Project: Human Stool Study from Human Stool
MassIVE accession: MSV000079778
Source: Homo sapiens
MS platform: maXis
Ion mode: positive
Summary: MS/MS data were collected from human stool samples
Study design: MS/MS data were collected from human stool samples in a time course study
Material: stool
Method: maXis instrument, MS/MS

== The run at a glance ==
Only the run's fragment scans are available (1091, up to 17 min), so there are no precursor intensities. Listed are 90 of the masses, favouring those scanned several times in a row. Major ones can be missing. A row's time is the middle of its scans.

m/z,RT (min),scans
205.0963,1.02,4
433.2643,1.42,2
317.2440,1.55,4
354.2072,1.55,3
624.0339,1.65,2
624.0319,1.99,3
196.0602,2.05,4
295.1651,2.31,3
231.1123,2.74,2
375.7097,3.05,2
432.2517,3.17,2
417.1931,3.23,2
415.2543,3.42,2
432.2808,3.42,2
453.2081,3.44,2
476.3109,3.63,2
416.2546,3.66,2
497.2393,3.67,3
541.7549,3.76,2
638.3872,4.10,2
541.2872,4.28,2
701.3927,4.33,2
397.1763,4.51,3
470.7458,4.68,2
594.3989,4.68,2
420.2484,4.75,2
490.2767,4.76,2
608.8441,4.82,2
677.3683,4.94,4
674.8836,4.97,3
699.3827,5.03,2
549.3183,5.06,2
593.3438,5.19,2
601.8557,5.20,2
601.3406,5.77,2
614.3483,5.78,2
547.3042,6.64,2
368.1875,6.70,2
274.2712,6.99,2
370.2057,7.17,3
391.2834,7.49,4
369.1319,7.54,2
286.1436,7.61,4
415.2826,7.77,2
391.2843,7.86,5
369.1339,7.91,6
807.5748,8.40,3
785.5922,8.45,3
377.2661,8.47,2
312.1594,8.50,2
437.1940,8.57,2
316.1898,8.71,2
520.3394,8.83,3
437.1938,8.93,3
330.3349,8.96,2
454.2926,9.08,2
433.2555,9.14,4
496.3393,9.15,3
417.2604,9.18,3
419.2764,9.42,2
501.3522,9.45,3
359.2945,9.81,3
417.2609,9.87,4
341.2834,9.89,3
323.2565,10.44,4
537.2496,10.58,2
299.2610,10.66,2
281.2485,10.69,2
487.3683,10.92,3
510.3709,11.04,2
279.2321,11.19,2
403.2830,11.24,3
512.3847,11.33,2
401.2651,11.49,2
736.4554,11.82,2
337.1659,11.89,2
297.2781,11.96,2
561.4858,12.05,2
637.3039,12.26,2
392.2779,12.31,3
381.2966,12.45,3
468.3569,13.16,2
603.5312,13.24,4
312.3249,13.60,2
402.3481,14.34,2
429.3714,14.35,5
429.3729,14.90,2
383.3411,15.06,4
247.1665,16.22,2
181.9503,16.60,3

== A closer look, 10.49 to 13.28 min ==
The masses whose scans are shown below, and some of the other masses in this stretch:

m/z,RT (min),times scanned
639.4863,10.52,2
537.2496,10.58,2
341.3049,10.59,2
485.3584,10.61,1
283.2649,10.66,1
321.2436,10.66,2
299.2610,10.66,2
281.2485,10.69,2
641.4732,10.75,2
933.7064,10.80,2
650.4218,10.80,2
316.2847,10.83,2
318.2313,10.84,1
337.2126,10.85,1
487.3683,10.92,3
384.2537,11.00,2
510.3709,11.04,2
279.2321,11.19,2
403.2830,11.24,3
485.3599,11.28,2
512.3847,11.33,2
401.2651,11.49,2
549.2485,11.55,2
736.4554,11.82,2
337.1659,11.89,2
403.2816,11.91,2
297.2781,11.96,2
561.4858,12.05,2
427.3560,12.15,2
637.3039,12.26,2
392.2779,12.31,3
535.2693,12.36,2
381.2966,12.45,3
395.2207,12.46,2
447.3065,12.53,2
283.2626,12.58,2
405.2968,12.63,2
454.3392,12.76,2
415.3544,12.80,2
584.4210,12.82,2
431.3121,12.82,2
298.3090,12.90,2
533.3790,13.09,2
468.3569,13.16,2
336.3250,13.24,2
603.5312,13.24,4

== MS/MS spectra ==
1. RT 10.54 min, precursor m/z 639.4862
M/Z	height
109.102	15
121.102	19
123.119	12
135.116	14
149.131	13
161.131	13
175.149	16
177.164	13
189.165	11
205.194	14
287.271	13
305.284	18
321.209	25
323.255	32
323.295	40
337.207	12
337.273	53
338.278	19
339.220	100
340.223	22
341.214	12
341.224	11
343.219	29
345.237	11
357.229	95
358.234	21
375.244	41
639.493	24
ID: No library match. No confident formula. By mass alone: 121.102 C9H13+, 109.102 C8H13+.

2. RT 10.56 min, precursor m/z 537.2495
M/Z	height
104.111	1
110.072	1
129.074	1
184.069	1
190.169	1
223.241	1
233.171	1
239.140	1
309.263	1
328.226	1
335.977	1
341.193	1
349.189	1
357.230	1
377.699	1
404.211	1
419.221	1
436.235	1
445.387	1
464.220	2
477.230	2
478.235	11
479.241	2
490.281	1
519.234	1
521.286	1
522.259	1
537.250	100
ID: Ion formula C32H33N4O4+; adduct and structure open. This scan alone may not settle the call.

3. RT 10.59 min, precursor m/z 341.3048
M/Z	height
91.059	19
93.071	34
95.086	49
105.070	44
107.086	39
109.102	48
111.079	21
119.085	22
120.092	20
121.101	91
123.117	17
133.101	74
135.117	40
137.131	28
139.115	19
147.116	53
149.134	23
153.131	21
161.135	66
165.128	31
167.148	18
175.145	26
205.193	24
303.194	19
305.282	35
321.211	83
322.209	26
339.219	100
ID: Best ion formula, uncertain: C21H41O3+. This scan alone may not settle the call.

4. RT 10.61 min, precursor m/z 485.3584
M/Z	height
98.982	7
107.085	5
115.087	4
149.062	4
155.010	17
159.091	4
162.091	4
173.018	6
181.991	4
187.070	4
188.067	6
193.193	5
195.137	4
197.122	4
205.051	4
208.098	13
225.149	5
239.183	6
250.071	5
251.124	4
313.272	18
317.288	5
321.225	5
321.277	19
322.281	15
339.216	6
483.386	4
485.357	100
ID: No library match. No confident formula. By mass alone: 115.087 C5H11N2O+, 107.085 C8H11+.

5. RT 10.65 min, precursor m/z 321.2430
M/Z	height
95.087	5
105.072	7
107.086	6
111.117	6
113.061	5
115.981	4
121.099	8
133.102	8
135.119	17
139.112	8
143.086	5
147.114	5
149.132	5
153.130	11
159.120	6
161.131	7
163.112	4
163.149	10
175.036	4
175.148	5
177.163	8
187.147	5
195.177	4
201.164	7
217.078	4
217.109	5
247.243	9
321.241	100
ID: Best ion formula, uncertain: C20H33O3+.

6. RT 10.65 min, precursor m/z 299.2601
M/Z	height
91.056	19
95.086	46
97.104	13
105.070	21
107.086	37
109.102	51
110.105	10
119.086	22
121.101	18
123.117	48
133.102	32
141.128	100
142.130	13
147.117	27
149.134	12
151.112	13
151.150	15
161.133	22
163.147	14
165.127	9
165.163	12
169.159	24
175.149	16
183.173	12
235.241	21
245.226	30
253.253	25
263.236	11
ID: [M+H]+ of C18H34O3; best candidate, uncertain: 10-Oxooctadecanoic acid, CCCCCCCCC(=O)CCCCCCCCC(=O)O. This scan alone may not settle the call.
Peak assignments: 95.086 = C7H11+; 105.070 = C8H9+; 107.086 = C8H11+; 109.102 = C8H13+ loss of C10H22O3; 119.086 = C9H11+; 121.101 = C9H13+; 123.117 = C9H15+ loss of C9H20O3; 133.102 = C10H13+; 141.128 = C9H17O+ loss of C9H18O2; 147.117 = C11H15+; 151.112 = C10H15O+; 161.133 = C12H17+; 163.147 = C12H19+; 165.163 = C12H21+ loss of C6H14O3; 169.159 = C11H21O+ loss of C7H14O2; 183.173 = C12H23O+ loss of C6H12O2; 235.241 = C17H31+ loss of CH2O2 + H2O; 245.226 = C18H29+ loss of 3 H2O; 253.253 = C17H33O+ loss of CH2O2; 263.236 = C18H31O+ loss of 2 H2O
Structure candidates for C18H34O3 [M+H]+, most likely first: 10-Oxooctadecanoic acid, CCCCCCCCC(=O)CCCCCCCCC(=O)O: 51%; FA 18:1+1O, CCCCCCCCC1OC1CCCCCCCC(=O)O: 3%; none of these: 46%

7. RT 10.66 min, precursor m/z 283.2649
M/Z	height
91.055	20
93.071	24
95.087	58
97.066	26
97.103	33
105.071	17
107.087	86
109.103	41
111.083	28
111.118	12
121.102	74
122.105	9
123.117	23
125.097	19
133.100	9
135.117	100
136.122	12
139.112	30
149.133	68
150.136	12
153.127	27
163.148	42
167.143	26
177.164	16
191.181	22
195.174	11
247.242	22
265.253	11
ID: Best ion formula, uncertain: C18H35O2+. This scan alone may not settle the call.
Peak assignments: 91.055 = C7H7+; 93.071 = C7H9+; 95.087 = C7H11+ loss of C11H24O2; 97.066 = C6H9O+ loss of C12H26O; 105.071 = C8H9+; 111.118 = C8H15+ loss of C10H20O2; 121.102 = C9H13+; 123.117 = C9H15+ loss of C9H20O2; 125.097 = C8H13O+ loss of C10H22O; 133.100 = C10H13+; 135.117 = C10H15+; 139.112 = C9H15O+ loss of C9H20O; 149.133 = C11H17+; 153.127 = C10H17O+ loss of C8H18O; 167.143 = C11H19O+ loss of C7H16O; 195.174 = C13H23O+ loss of C5H12O; 247.242 = C18H31+ loss of 2 H2O; 265.253 = C18H33O+ loss of H2O

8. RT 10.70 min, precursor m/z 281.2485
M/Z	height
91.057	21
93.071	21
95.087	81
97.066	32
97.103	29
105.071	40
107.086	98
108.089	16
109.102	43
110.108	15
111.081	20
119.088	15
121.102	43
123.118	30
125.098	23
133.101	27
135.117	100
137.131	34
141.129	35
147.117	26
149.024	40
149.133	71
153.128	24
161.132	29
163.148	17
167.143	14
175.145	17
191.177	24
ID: Comes out with scan 6, and the two masses fit one molecule, C18H34O3, as [M+H]+ there and [M+H-H2O]+ here. That would make the ion C18H33O2+.
Peak assignments: 95.087 = C7H11+ loss of C11H22O2; 97.066 = C6H9O+ loss of C12H24O; 107.086 = C8H11+ loss of C10H22O2; 111.081 = C7H11O+ loss of C11H22O; 133.101 = C10H13+; 135.117 = C10H15+ loss of C8H18O2; 147.117 = C11H15+; 149.133 = C11H17+ loss of C7H16O2; 153.128 = C10H17O+ loss of C8H16O; 163.148 = C12H19+ loss of C6H14O2; 167.143 = C11H19O+ loss of C7H14O

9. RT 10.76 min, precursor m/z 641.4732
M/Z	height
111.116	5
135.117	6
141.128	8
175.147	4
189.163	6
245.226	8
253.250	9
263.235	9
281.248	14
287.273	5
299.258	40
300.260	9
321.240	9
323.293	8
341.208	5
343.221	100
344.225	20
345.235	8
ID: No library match. Tentative formulas, best first: C35H65N2O8+ 0.30. By mass alone: 135.117 C10H15+, 111.116 C8H15+.

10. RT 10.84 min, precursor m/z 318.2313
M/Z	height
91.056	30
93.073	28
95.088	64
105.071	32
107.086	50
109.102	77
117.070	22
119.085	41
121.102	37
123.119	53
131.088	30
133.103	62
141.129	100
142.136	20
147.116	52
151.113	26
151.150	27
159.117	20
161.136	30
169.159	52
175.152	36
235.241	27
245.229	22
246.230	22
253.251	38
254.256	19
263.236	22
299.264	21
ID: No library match. No confident formula. By mass alone: 117.070 C9H9+, 109.102 C8H13+, 107.086 C8H11+, 105.071 C8H9+.

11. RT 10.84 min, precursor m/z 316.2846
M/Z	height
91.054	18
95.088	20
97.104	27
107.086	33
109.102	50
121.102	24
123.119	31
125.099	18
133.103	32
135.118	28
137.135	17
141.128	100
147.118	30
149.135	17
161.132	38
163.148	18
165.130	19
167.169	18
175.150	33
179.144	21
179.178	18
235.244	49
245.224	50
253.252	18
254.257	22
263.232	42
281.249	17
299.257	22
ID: Ion formula C18H38NO3+; adduct and structure open. This scan alone may not settle the call. Much of the strong signal is not assigned to this ion.

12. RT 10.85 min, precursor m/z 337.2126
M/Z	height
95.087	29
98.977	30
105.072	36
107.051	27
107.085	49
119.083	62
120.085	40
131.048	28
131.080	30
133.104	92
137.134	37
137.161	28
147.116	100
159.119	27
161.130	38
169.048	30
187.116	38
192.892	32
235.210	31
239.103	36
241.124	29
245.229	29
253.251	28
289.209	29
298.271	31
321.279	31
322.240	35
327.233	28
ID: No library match. No confident formula. Neutral losses: CH4S to 289.209. By mass alone: 137.134 C10H17+.

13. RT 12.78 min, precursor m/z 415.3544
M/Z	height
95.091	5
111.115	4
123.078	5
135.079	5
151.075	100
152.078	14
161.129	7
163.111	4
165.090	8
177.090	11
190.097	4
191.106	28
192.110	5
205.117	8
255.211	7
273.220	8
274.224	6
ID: Best ion formula, uncertain: C28H47O2+. Class: Prenol lipids.
Peak assignments: 135.079 = C9H11O+; 151.075 = C9H11O2+; 163.111 = C11H15O+; 165.090 = C10H13O2+; 177.090 = C11H13O2+; 191.106 = C12H15O2+; 255.211 = C19H27+ loss of C9H20O2; 273.220 = C19H29O+ loss of C9H18O
Structure candidates for C28H46O2 [M+H]+, most likely first: CC(C)=CCCC(C)CCCC(C)CCCC1(C)CCc2cc(O)c(C)c(C)c2O1: 28%; CC(C)=CCCC(C)CCCC(C)CCCC1(C)CCc2c(C)c(O)cc(C)c2O1: 13%; none of these: 59%

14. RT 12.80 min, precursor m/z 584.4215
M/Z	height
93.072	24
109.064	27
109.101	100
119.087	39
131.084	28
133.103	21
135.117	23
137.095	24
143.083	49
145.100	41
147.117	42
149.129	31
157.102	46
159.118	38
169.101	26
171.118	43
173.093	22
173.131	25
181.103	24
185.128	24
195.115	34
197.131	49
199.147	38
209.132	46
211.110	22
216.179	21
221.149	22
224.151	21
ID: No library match. No confident formula. By mass alone: 169.101 C13H13+, 157.102 C12H13+, 147.117 C11H15+, 135.117 C10H15+, 109.101 C8H13+.

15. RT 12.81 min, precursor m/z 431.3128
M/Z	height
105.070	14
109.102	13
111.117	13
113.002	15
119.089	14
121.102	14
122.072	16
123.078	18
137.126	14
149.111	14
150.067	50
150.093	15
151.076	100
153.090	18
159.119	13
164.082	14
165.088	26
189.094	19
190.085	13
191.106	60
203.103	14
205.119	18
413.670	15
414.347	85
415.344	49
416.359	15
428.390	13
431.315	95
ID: Best ion formula, uncertain: C27H43O4+. This spectrum alone may not be enough to confirm it. Much of the strong signal is not assigned to this ion.

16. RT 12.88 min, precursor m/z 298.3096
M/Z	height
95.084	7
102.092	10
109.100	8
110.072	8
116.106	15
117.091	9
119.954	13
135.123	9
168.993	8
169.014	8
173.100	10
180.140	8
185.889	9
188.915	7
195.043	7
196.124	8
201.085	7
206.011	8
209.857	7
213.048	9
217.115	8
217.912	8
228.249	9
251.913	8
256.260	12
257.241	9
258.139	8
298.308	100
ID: Best ion formula, uncertain: C19H40NO+.

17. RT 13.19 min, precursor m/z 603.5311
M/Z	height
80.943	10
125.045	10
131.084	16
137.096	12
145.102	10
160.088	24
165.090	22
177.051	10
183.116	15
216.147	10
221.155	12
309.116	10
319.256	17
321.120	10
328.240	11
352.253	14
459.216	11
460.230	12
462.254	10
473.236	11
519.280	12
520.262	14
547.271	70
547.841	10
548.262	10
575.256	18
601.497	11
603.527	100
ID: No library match. No confident formula. By mass alone: 145.102 C11H13+.

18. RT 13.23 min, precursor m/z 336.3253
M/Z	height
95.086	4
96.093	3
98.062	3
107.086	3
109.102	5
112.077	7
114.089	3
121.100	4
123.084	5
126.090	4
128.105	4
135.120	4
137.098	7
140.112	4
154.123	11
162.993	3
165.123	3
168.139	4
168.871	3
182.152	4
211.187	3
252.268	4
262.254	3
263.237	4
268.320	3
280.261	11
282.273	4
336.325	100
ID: Best ion formula, uncertain: C22H42NO+.

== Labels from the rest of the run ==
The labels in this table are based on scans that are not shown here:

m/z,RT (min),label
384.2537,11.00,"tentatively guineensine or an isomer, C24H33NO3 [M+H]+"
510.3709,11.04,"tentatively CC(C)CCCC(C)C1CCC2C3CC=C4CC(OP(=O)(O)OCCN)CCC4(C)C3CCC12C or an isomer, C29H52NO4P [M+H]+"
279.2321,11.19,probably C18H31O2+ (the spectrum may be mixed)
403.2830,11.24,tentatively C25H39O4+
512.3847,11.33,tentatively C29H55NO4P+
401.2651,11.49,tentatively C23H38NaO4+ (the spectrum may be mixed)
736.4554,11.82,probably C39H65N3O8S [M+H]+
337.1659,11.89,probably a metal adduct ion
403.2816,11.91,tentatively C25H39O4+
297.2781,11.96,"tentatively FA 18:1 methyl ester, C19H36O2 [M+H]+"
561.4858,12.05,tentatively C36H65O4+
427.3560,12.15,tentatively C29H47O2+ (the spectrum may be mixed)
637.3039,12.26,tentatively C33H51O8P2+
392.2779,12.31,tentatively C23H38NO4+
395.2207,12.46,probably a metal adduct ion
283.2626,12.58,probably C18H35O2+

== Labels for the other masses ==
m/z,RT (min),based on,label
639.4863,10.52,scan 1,unknown
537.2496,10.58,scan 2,probably C32H33N4O4+
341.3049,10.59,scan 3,tentatively C21H41O3+
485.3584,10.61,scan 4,unknown
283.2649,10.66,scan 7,tentatively C18H35O2+
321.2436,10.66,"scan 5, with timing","tentatively C20H33O3+, though it may just be [M+Na]+ of the molecule that gives 299.2610 (tentatively 10-Oxooctadecanoic acid)"
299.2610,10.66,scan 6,"tentatively 10-Oxooctadecanoic acid, C18H34O3 [M+H]+"
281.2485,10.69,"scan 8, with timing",probably [M+H-H2O]+ of the molecule that gives 299.2610 (tentatively 10-Oxooctadecanoic acid)
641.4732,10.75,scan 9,unknown
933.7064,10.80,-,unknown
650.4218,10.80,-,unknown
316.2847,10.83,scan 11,probably C18H38NO3+ (the spectrum may be mixed)
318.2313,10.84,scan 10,unknown
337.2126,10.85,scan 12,unknown
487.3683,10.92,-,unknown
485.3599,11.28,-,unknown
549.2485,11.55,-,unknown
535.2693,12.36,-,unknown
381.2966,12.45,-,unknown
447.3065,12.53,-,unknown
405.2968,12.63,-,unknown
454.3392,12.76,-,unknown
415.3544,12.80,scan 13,tentatively C28H47O2+
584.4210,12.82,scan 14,unknown
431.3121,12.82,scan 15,tentatively C27H43O4+ (the spectrum may be mixed)
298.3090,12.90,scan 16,tentatively C19H40NO+
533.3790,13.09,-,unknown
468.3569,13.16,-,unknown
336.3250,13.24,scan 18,tentatively C22H42NO+
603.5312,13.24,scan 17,unknown

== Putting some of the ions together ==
- At 10.66 min, 2 masses probably come from one molecule, tentatively 10-Oxooctadecanoic acid (C18H34O3): 299.2610 [M+H]+ and 281.2485 [M+H-H2O]+.